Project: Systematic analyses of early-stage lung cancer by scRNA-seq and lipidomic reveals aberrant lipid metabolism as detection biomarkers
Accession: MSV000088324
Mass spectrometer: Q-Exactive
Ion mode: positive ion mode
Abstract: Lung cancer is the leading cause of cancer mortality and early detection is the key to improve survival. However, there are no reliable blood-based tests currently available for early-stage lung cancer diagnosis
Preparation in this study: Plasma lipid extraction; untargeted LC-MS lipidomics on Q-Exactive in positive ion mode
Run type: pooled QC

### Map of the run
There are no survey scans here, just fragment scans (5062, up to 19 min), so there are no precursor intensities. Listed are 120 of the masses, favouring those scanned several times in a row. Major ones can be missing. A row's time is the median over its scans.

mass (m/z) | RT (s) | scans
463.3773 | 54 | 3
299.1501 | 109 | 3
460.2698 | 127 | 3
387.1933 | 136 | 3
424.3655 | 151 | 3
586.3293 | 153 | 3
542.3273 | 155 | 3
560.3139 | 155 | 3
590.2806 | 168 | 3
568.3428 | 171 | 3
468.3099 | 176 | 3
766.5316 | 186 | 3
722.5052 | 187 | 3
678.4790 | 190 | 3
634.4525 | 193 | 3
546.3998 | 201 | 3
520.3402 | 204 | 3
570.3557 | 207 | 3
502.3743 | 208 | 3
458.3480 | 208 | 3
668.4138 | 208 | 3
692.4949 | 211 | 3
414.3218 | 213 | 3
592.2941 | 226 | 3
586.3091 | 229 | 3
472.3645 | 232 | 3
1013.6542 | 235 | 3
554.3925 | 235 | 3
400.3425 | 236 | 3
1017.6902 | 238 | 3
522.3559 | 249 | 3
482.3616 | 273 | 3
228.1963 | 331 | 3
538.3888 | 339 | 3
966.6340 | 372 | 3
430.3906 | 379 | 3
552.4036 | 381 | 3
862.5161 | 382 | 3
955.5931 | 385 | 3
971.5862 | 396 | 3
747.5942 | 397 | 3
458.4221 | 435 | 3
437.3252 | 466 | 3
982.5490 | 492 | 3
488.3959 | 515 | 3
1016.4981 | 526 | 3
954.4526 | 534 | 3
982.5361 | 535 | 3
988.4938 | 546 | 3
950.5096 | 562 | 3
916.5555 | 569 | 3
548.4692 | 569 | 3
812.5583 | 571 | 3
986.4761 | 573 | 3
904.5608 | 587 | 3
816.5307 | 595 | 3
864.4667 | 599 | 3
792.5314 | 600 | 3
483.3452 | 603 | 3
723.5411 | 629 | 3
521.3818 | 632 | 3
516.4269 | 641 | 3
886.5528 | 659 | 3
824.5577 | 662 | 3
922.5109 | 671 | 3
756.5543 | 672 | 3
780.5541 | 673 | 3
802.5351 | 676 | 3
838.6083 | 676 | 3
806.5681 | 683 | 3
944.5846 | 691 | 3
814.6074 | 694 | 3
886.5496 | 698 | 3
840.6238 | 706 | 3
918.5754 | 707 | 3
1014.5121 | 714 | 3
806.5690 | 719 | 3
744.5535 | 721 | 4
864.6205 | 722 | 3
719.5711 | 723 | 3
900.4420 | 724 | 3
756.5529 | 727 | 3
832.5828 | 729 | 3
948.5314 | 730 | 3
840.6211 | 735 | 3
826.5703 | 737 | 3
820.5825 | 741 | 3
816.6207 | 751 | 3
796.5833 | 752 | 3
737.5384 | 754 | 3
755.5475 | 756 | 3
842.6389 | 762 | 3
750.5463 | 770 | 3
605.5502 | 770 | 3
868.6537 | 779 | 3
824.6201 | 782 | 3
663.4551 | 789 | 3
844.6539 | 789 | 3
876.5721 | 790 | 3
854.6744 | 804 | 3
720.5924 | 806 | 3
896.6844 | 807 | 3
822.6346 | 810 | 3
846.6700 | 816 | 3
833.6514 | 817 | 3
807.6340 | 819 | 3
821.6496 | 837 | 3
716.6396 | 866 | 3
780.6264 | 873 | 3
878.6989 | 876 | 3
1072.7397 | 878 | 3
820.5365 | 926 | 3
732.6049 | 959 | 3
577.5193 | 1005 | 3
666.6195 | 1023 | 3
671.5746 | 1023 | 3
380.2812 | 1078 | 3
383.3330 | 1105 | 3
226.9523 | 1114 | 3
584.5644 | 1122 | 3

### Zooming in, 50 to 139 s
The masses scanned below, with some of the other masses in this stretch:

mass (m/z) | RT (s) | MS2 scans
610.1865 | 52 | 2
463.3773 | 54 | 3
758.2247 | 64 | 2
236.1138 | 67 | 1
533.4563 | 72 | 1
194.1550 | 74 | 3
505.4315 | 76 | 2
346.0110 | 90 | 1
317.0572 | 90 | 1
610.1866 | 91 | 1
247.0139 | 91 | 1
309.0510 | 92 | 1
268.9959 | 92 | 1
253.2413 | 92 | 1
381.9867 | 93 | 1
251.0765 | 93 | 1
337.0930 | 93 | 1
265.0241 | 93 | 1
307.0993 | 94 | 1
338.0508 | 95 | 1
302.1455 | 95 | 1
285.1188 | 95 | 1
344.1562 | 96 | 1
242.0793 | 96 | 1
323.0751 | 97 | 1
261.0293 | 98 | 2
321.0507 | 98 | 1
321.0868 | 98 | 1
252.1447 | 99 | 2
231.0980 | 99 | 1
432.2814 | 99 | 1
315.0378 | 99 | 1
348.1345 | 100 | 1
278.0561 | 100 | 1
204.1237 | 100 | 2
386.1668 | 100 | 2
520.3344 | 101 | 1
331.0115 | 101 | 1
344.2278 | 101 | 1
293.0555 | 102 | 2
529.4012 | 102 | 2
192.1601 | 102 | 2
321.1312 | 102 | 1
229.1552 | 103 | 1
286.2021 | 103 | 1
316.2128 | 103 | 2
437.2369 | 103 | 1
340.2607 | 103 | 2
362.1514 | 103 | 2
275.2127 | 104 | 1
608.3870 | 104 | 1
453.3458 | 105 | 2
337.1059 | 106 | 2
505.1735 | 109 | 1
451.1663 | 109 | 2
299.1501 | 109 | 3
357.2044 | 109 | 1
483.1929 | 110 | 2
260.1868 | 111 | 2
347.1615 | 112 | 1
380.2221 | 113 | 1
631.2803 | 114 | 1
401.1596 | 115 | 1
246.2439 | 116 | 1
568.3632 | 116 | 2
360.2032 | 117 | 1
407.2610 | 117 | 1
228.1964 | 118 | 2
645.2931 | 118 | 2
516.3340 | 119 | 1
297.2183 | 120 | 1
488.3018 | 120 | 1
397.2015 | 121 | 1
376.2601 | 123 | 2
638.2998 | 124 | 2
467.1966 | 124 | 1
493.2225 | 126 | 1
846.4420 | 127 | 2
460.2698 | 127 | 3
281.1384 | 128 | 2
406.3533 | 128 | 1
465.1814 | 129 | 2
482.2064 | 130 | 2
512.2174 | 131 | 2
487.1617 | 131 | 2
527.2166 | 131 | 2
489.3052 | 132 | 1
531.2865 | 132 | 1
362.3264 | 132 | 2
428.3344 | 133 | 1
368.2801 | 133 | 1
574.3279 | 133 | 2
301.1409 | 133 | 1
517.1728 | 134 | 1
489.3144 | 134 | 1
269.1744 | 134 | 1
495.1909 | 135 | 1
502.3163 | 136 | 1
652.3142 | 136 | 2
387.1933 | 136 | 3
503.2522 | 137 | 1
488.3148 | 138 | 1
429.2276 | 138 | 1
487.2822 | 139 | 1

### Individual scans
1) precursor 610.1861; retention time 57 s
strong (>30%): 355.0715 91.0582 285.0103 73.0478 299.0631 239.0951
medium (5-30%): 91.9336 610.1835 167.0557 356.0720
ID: Reads as siloxane background ion.

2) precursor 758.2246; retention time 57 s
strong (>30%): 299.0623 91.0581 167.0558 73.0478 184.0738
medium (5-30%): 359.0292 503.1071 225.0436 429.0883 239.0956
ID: Reads as siloxane background ion.

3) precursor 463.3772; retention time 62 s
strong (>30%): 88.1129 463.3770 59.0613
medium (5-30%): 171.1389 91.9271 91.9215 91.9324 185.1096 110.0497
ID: Ion formula C27H52NaO4+; adduct and structure open. This ion alone may not settle the call. Much of the strong signal is not assigned to this ion.

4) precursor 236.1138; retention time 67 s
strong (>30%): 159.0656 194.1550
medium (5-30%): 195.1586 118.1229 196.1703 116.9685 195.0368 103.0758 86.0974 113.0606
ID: Tentatively triacetin, CC(=O)OCC(COC(C)=O)OC(C)=O (C9H14O6, [M+NH4]+).
Candidates for C9H14O6 [M+NH4]+, with the chance of each:
- 0.68 triacetin, CC(=O)OCC(COC(C)=O)OC(C)=O
- 0.32 something else
Peak assignments:
- m/z 103.0758 C5H11O2+
- m/z 113.0606 C6H9O2+
- m/z 159.0656 C7H11O4+ (C2H7NO2 lost)

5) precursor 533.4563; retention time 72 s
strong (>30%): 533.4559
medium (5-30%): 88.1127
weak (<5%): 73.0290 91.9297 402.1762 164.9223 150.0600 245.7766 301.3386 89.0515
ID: Ion formula C32H62NaO4+; adduct and structure open. This ion alone may not settle the call.

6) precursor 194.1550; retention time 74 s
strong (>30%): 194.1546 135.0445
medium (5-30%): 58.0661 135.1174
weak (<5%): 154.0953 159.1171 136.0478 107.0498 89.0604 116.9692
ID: Ion C12H20NO+, likely [M+H]+ of C12H19NO; structure open.

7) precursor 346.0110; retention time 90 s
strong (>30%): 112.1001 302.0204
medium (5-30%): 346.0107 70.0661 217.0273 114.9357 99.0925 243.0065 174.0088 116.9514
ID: Low-mass fragments fit 99.0925 C5H11N2+, 70.0661 C4H8N+. Possible markers: 70.0661 (proline immonium).

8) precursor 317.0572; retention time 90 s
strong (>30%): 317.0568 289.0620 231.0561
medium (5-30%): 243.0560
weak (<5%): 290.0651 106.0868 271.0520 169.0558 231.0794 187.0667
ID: Mass differences fit CO to 289.0620. Low-mass fragments fit 106.0868 C4H12NO2+.

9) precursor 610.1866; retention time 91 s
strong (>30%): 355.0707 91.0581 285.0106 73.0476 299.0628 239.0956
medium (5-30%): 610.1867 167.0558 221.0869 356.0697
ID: Reads as siloxane background ion.

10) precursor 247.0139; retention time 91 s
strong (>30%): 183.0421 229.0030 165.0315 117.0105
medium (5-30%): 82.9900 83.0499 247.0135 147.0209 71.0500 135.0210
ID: Ion C5H13O7P2+, likely [M+H]+ of C5H12O7P2; structure open.
Peak assignments:
- m/z 71.0500 C4H7O+
- m/z 82.9900 H4O3P+
- m/z 83.0499 C5H7O+
- m/z 135.0210 C4H8O3P+
- m/z 147.0209 C5H8O3P+
- m/z 165.0315 C5H10O4P+ (H3O3P lost)
- m/z 229.0030 C5H11O6P2+ (H2O lost)
- m/z 247.0135 C5H13O7P2+ (precursor)

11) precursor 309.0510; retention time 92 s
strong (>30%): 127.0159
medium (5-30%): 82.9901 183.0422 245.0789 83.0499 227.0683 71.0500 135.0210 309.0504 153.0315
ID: Best ion formula, uncertain: C7H19O9P2+.
Candidates for C7H18O9P2 [M+H]+, with the chance of each:
- 0.14 COP(=O)(OC)OCC(CO)(CO)COP(O)O (in silico)
- 0.86 something else
Peak assignments:
- m/z 71.0500 C4H7O+
- m/z 82.9901 H4O3P+
- m/z 83.0499 C5H7O+
- m/z 127.0159 C2H8O4P+
- m/z 135.0210 C4H8O3P+
- m/z 153.0315 C4H10O4P+
- m/z 183.0422 C5H12O5P+
- m/z 227.0683 C7H16O6P+ (H3O3P lost)
- m/z 309.0504 C7H19O9P2+ (precursor)

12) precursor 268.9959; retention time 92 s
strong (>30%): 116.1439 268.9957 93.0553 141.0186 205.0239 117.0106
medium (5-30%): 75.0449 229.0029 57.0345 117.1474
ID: Elutes with scan 10, and together they fit one molecule, C5H12O7P2, as [M+H]+ there and [M+Na]+ here. That would make the ion C5H12NaO7P2+.

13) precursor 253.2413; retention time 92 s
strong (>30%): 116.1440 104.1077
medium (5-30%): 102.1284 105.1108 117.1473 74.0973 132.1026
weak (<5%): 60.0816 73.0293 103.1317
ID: Low-mass fragments fit 102.1284 C6H16N+, 74.0973 C4H12N+.

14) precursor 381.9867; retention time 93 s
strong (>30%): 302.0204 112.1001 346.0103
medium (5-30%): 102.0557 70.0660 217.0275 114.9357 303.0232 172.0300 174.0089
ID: Probably not a sample metabolite as such: iron adduct ion, FeC13H12NO9+.

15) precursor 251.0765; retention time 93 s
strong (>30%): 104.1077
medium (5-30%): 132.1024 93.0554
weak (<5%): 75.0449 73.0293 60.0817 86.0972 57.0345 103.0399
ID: Best ion formula, uncertain: C9H15O8+. A better scan would help confirm this. Much of the strong signal is not assigned to this ion.

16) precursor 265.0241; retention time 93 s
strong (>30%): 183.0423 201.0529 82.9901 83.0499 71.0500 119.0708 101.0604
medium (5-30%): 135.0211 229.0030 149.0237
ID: Likely OCC(CO)(COP(O)O)COP(O)O (C5H14O8P2, [M+H]+).
Candidates for C5H14O8P2 [M+H]+, with the chance of each:
- 0.75 OCC(CO)(COP(O)O)COP(O)O
- 0.25 something else
Peak assignments:
- m/z 71.0500 C4H7O+
- m/z 82.9901 H4O3P+
- m/z 83.0499 C5H7O+
- m/z 101.0604 C5H9O2+
- m/z 119.0708 C5H11O3+
- m/z 135.0211 C4H8O3P+
- m/z 183.0423 C5H12O5P+ (*CC(CO)(CO)COP(O)O)
- m/z 229.0030 C5H11O6P2+ (2 H2O lost)

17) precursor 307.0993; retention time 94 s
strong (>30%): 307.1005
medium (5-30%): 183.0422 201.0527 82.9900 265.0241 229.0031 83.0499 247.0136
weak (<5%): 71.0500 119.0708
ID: Ion formula C10H20NaO9+; adduct and structure open. This ion alone may not settle the call.

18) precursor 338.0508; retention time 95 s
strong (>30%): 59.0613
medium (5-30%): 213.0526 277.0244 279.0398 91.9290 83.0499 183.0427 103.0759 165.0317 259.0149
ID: Reads as metal adduct ion.

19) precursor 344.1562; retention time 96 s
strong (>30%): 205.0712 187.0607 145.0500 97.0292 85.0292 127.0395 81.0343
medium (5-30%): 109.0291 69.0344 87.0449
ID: Ion C12H26NO10+, likely [M+NH4]+ of C12H22O10; structure open.
Peak assignments:
- m/z 69.0344 C4H5O+
- m/z 81.0343 C5H5O+
- m/z 85.0292 C4H5O2+
- m/z 87.0449 C4H7O2+
- m/z 97.0292 C5H5O2+
- m/z 109.0291 C6H5O2+
- m/z 127.0395 C6H7O3+
- m/z 145.0500 C6H9O4+
- m/z 187.0607 C8H11O5+

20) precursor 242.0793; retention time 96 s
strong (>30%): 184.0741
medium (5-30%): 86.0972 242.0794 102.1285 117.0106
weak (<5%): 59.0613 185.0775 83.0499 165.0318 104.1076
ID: Low-mass fragments fit 102.1285 C6H16N+, 86.0972 C5H12N+. Formula candidates: C7H17NO6P+, score 0.37.

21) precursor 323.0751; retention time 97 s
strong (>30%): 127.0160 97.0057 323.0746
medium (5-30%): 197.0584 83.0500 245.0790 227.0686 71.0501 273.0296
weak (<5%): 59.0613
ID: Ion C10H20KO9+, likely [M+K]+ of C10H20O9; structure open. This ion alone may not settle the call.
Peak assignments:
- m/z 71.0501 C4H7O+
- m/z 83.0500 C5H7O+
- m/z 97.0057 C3H6KO+
- m/z 127.0160 C4H8KO2+
- m/z 197.0584 C8H14KO3+
- m/z 227.0686 C9H16KO4+ (CH4O5 lost)
- m/z 245.0790 C9H18KO5+ (CH2O4 lost)
- m/z 323.0746 C10H20KO9+ (precursor)

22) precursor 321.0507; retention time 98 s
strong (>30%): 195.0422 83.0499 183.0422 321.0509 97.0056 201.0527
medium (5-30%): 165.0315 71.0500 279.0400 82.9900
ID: Mass differences fit C2H2O to 279.0400. Formula candidates: C8H19O9P2+, score 0.36.

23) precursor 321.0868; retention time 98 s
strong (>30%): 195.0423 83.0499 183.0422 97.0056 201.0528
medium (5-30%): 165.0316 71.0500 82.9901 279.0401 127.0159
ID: Best ion formula, uncertain: C9H23O8P2+.
Candidates for C9H22O8P2 [M+H]+, with the chance of each:
- 0.17 COP(O)OCC(CO)(CO)COP(O)OC(C)C (in silico)
- 0.83 something else
Peak assignments:
- m/z 71.0500 C4H7O+
- m/z 82.9901 H4O3P+
- m/z 83.0499 C5H7O+
- m/z 97.0056 CH6O3P+
- m/z 127.0159 C2H8O4P+
- m/z 165.0316 C5H10O4P+
- m/z 183.0422 C5H12O5P+
- m/z 195.0423 C6H12O5P+
- m/z 279.0401 C6H17O8P2+ (C3H6 lost)

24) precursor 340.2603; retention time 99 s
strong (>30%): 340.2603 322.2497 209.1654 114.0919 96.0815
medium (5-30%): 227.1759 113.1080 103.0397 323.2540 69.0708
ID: Likely O=C1CCCCCNC(=O)CCCCCNC(=O)CCCCCN1 (C18H33N3O3, [M+H]+). Class: Lactams.
Candidates for C18H33N3O3 [M+H]+, with the chance of each:
- 0.73 O=C1CCCCCNC(=O)CCCCCNC(=O)CCCCCN1
- 0.27 something else
Peak assignments:
- m/z 69.0708 C5H9+
- m/z 96.0815 C6H10N+
- m/z 103.0397 C4H7O3+
- m/z 113.1080 C6H13N2+
- m/z 114.0919 C6H12NO+
- m/z 209.1654 C12H21N2O+
- m/z 227.1759 C12H23N2O2+
- m/z 322.2497 C18H32N3O2+ (H2O lost)
- m/z 340.2603 C18H34N3O3+ (precursor)

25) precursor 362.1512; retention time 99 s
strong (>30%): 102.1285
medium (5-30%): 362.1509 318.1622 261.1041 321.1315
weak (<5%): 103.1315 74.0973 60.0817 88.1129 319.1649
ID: Likely Levofloxacin, CC1COc2c(N3CCN(C)CC3)c(F)cc3c(=O)c(C(=O)O)cn1c23 (C18H20FN3O4, [M+H]+). Class: Quinolines and derivatives.
Candidates for C18H20FN3O4 [M+H]+, with the chance of each:
- 0.76 Levofloxacin, CC1COc2c(N3CCN(C)CC3)c(F)cc3c(=O)c(C(=O)O)cn1c23
- 0.04 COc1c(N2CCNCC2)c(F)cc2c(=O)c(C(=O)O)cn(C3CC3)c12
- 0.04 CC1COc2c(F)c(N3CCN(C)CC3)cc3c(=O)c(C(=O)O)cn1c23
- 0.03 CC1C(C(=O)O)Oc2c(N3CCN(C)CC3)c(F)cc3c(=O)ccn1c23
- 0.13 something else
Peak assignments:
- m/z 60.0817 C3H10N+
- m/z 74.0973 C4H12N+
- m/z 88.1129 C5H14N+
- m/z 102.1285 C6H16N+
- m/z 318.1622 C17H21FN3O2+ (CO2 lost)
- m/z 362.1509 C18H21FN3O4+ (precursor)

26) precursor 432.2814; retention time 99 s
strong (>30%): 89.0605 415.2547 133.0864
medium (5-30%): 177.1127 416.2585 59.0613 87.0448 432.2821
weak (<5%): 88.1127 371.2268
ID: Likely Nonaethylene glycol, OCCOCCOCCOCCOCCOCCOCCOCCOCCO (C18H38O10, [M+NH4]+). Class: Organooxygen compounds.
Candidates for C18H38O10 [M+NH4]+, with the chance of each:
- 0.86 Nonaethylene glycol, OCCOCCOCCOCCOCCOCCOCCOCCOCCO
- 0.14 something else
Peak assignments:
- m/z 87.0448 C4H7O2+
- m/z 89.0605 C4H9O2+ (*CCOCCO)
- m/z 133.0864 C6H13O3+ (*CCOCCOCCO)
- m/z 177.1127 C8H17O4+ (*CCOCCOCCOCCO)
- m/z 415.2547 C18H39O10+ (NH3 lost)
- m/z 432.2821 C18H42NO10+ (precursor)

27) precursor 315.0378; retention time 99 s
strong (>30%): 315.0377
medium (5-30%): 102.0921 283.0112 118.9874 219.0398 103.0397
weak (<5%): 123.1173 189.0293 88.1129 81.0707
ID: Best ion formula, uncertain: C7H18NaO8P2+.
Candidates for C7H18O8P2 [M+Na]+, with the chance of each:
- 0.30 CP(=O)(O)OCC(CO)(CO)COP(C)(=O)O
- 0.70 something else
Peak assignments:
- m/z 81.0707 C6H9+
- m/z 103.0397 C4H7O3+
- m/z 118.9874 CH5NaO3P+
- m/z 189.0293 C5H11NaO4P+
- m/z 219.0398 C6H13NaO5P+ (CH5O3P lost)
- m/z 283.0112 C6H14NaO7P2+ (CH4O lost)
- m/z 315.0377 C7H18NaO8P2+ (precursor)

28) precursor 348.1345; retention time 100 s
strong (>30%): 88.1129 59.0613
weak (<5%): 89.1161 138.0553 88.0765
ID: Low-mass fragments fit 88.1129 C5H14N+, 59.0613 C2H7N2+. Formula candidates: C20H18N3O3+, score 0.46.

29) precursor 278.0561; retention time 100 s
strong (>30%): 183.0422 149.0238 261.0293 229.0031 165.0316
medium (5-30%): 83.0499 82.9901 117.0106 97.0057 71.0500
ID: Best ion formula, uncertain: C6H18NO7P2+.
Peak assignments:
- m/z 71.0500 C4H7O+
- m/z 82.9901 H4O3P+
- m/z 83.0499 C5H7O+
- m/z 97.0057 CH6O3P+
- m/z 165.0316 C5H10O4P+
- m/z 229.0031 C5H11O6P2+
- m/z 261.0293 C6H15O7P2+ (NH3 lost)

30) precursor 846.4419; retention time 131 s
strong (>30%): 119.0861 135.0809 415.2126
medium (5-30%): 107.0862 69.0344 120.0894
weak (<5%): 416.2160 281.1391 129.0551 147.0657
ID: Low-mass fragments fit 119.0861 C9H11+, 107.0862 C8H11+.

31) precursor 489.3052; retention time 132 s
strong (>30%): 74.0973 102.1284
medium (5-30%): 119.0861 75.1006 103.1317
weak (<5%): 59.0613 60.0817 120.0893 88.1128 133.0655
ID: Low-mass fragments fit 119.0861 C9H11+, 102.1284 C6H16N+, 74.0973 C4H12N+.

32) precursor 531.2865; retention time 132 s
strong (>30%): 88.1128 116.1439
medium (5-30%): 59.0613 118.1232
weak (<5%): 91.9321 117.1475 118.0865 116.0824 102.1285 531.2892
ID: Low-mass fragments fit 118.1232 C6H16NO+, 116.1439 C7H18N+, 88.1128 C5H14N+, 59.0613 C2H7N2+. Formula candidates: C32H39N2O5+, score 0.11.

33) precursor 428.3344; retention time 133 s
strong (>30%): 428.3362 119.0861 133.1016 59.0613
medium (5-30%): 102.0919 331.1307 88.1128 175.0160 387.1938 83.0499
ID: [M+Na]+ of C22H47NO5; a weak lead is CCCCCCCCCCCCN(CCOCCO)CCOCCOCCO or something close to it. Class: Organonitrogen compounds. This ion alone may not settle the call.
Peak assignments:
- m/z 83.0499 C5H7O+
- m/z 88.1128 C5H14N+
- m/z 102.0919 C5H12NO+
- m/z 119.0861 C9H11+
- m/z 133.1016 C10H13+
- m/z 428.3362 C22H47NNaO5+ (precursor)

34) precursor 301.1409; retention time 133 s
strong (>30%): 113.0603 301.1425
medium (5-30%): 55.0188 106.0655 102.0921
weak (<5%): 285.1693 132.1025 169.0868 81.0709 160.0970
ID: Low-mass fragments fit 106.0655 C7H8N+, 55.0188 C3H3O+. Formula candidates: C13H21N2O6+, score 0.17.

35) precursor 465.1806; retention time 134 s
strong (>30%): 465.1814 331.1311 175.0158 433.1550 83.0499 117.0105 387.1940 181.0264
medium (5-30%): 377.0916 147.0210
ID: Best ion formula, uncertain: C20H35O8P2+. This ion alone may not settle the call.
Peak assignments:
- m/z 83.0499 C5H7O+
- m/z 147.0210 C5H8O3P+
- m/z 175.0158 C6H8O4P+
- m/z 181.0264 C5H10O5P+
- m/z 377.0916 C15H23O7P2+ (C5H12O lost)
- m/z 433.1550 C19H31O7P2+ (CH4O lost)
- m/z 465.1814 C20H35O8P2+ (precursor)

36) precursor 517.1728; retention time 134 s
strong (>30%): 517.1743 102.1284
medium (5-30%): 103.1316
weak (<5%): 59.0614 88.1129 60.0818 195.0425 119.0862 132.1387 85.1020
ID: Low-mass fragments fit 102.1284 C6H16N+, 88.1129 C5H14N+, 59.0614 C2H7N2+.

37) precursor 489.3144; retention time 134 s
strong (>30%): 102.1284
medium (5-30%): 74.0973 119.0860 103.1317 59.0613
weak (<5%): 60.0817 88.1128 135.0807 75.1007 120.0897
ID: Best ion formula, uncertain: C29H46O4P+. This spectrum alone may not be enough to confirm it. Much of the strong signal is not assigned to this ion.

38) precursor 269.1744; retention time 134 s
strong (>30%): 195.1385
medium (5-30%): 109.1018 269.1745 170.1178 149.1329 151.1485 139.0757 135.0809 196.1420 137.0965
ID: Ion C15H25O4+, likely [M+H]+ of C15H24O4; structure open.
Peak assignments:
- m/z 109.1018 C8H13+
- m/z 135.0809 C9H11O+
- m/z 137.0965 C9H13O+
- m/z 139.0757 C8H11O2+
- m/z 149.1329 C11H17+
- m/z 151.1485 C11H19+
- m/z 195.1385 C12H19O2+ (C3H6O2 lost)
- m/z 269.1745 C15H25O4+ (precursor)

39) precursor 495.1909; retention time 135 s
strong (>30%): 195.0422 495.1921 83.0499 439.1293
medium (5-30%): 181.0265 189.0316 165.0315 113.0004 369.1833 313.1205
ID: Mass differences fit C4H8 to 439.1293. Formula candidates: C21H37O9P2+, score 0.23.

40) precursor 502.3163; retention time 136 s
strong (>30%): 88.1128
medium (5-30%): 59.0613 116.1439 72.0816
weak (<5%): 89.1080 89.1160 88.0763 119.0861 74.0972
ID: Low-mass fragments fit 116.1439 C7H18N+, 88.1128 C5H14N+, 72.0816 C4H10N+, 59.0613 C2H7N2+.

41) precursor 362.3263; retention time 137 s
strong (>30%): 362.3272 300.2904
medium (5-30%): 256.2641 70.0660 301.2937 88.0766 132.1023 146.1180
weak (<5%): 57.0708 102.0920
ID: [M+H]+ of C20H43NO4; a weak lead is CCCCCCCCCCCCN(CCOCCO)CCOCCO or something close to it. Class: Organonitrogen compounds.
Peak assignments:
- m/z 57.0708 C4H9+
- m/z 70.0660 C4H8N+
- m/z 88.0766 C4H10NO+
- m/z 102.0920 C5H12NO+
- m/z 132.1023 C6H14NO2+
- m/z 146.1180 C7H16NO2+
- m/z 256.2641 C16H34NO+
- m/z 300.2904 C18H38NO2+ (C2H6O2 lost)
- m/z 362.3272 C20H44NO4+ (precursor)

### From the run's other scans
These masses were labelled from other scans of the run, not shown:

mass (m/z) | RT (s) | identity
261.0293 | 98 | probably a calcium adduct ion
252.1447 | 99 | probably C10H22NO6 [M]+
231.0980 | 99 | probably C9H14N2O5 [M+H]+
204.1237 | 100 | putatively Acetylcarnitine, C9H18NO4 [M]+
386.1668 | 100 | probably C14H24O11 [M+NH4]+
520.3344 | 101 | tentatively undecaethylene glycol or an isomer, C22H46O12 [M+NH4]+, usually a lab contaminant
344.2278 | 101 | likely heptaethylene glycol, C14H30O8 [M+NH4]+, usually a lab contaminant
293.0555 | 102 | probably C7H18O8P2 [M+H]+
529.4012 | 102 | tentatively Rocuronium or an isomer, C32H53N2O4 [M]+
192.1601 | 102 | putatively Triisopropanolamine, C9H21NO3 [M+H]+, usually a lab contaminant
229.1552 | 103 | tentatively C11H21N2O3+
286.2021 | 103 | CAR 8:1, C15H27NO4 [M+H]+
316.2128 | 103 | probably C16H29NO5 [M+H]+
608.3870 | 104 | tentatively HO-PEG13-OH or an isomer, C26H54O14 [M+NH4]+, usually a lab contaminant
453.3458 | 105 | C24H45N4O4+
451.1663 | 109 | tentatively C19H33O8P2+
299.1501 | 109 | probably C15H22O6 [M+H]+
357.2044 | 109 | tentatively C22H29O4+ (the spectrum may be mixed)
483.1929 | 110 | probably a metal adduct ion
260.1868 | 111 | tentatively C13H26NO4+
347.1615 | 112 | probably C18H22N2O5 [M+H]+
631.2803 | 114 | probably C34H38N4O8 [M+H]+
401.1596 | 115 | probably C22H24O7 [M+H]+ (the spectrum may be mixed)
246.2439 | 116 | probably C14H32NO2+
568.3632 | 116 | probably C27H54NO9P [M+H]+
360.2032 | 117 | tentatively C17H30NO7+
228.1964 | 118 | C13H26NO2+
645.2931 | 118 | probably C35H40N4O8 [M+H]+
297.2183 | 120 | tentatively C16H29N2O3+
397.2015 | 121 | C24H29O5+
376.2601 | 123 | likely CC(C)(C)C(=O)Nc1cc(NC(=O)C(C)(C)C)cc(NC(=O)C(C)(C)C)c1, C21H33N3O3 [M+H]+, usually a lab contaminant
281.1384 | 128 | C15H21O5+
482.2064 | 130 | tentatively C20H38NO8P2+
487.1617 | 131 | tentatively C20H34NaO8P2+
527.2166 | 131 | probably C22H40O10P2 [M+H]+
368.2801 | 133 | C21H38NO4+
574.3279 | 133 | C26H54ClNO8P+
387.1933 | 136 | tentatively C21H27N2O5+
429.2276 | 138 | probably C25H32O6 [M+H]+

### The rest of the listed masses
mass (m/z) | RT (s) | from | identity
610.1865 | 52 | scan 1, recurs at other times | probably a siloxane background ion (perhaps background, or a peak's tail)
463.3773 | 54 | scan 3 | probably C27H52NaO4+ (the spectrum may be mixed)
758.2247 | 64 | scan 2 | probably a siloxane background ion
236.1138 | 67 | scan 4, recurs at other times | tentatively triacetin, C9H14O6 [M+NH4]+ (perhaps background, or a peak's tail)
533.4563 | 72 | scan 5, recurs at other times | probably C32H62NaO4+ (perhaps background, or a peak's tail)
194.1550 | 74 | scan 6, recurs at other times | probably C12H19NO [M+H]+ (perhaps background, or a peak's tail)
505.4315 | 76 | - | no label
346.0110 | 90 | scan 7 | no label
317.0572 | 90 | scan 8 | no label
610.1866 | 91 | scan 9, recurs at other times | probably a siloxane background ion (perhaps background, or a peak's tail)
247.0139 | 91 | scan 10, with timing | probably [M+H-H2O]+ of the molecule that gives 265.0241 (likely OCC(CO)(COP(O)O)COP(O)O)
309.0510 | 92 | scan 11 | tentatively C7H19O9P2+
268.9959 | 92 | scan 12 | probably C5H12NaO7P2+
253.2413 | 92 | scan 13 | no label
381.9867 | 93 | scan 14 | probably an iron adduct ion
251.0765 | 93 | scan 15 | tentatively C9H15O8+ (the spectrum may be mixed)
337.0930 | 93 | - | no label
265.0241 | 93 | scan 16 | likely OCC(CO)(COP(O)O)COP(O)O, C5H14O8P2 [M+H]+
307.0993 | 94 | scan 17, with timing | probably [M+Na]+ of the molecule that gives 323.0751 (C10H20O9)
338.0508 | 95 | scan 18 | probably a metal adduct ion
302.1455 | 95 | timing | probably [M+NH4]+ of the molecule that gives 323.0751 (C10H20O9)
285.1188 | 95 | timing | probably [M+H]+ of the molecule that gives 323.0751 (C10H20O9)
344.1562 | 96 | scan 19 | probably C12H22O10 [M+NH4]+
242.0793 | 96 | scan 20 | no label
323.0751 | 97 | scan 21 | probably C10H20O9 [M+K]+
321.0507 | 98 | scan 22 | no label
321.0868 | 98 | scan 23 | tentatively C9H23O8P2+
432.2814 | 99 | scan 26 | likely Nonaethylene glycol, C18H38O10 [M+NH4]+, usually a lab contaminant
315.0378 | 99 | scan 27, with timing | probably [M+Na]+ of the molecule that gives 293.0555 (C7H18O8P2)
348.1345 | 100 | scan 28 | no label
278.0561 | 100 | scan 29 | tentatively C6H18NO7P2+
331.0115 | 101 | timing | probably [M+K]+ of the molecule that gives 293.0555 (C7H18O8P2)
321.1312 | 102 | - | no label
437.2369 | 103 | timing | probably [M+Na]+ of the molecule that gives 432.2814 (likely Nonaethylene glycol), usually a lab contaminant
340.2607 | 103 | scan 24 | likely O=C1CCCCCNC(=O)CCCCCNC(=O)CCCCCN1, C18H33N3O3 [M+H]+, usually a lab contaminant
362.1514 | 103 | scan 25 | likely Levofloxacin, C18H20FN3O4 [M+H]+
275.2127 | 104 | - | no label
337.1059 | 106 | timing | probably [M+K]+ of the molecule that gives 299.1501 (C15H22O6)
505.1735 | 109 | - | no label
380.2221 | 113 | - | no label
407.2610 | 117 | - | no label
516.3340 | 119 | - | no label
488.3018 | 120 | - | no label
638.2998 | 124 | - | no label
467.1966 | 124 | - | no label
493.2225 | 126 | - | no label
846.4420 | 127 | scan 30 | no label
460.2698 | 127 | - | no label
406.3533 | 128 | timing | probably [M+H]+ of the molecule that gives 428.3344 (tentatively CCCCCCCCCCCCN(CCOCCO)CCOCCOCCO or an isomer), usually a lab contaminant
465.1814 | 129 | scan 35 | tentatively C20H35O8P2+
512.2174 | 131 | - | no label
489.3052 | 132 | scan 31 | no label
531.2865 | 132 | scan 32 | no label
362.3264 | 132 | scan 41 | tentatively CCCCCCCCCCCCN(CCOCCO)CCOCCO or an isomer, C20H43NO4 [M+H]+, usually a lab contaminant
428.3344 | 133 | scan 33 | tentatively CCCCCCCCCCCCN(CCOCCO)CCOCCOCCO or an isomer, C22H47NO5 [M+Na]+, usually a lab contaminant
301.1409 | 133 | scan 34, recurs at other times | no label (perhaps background, or a peak's tail)
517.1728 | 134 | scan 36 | no label
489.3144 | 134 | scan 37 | tentatively C29H46O4P+ (the spectrum may be mixed)
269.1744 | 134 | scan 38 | probably C15H24O4 [M+H]+
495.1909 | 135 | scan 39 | no label
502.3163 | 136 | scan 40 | no label
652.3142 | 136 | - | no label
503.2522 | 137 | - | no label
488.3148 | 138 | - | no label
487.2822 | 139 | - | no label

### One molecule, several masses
- At 93 s, 2 masses probably come from one molecule, likely OCC(CO)(COP(O)O)COP(O)O (C5H14O8P2): 265.0241 [M+H]+ and 247.0139 [M+H-H2O]+.
- At 97 s, 4 masses probably come from one molecule, C10H20O9: 323.0751 [M+K]+, 285.1188 [M+H]+, 307.0993 [M+Na]+ and 302.1455 [M+NH4]+.
- At 99 s, 2 masses probably come from one molecule, likely Nonaethylene glycol (C18H38O10), usually a lab contaminant: 432.2814 [M+NH4]+ and 437.2369 [M+Na]+.
- At 102 s, 3 masses probably come from one molecule, C7H18O8P2: 293.0555 [M+H]+, 315.0378 [M+Na]+ and 331.0115 [M+K]+.
- At 109 s, 2 masses probably come from one molecule, C15H22O6: 299.1501 [M+H]+ and 337.1059 [M+K]+.
- At 133 s, 2 masses probably come from one molecule, tentatively CCCCCCCCCCCCN(CCOCCO)CCOCCOCCO or an isomer (C22H47NO5), usually a lab contaminant: 428.3344 [M+Na]+ and 406.3533 [M+H]+.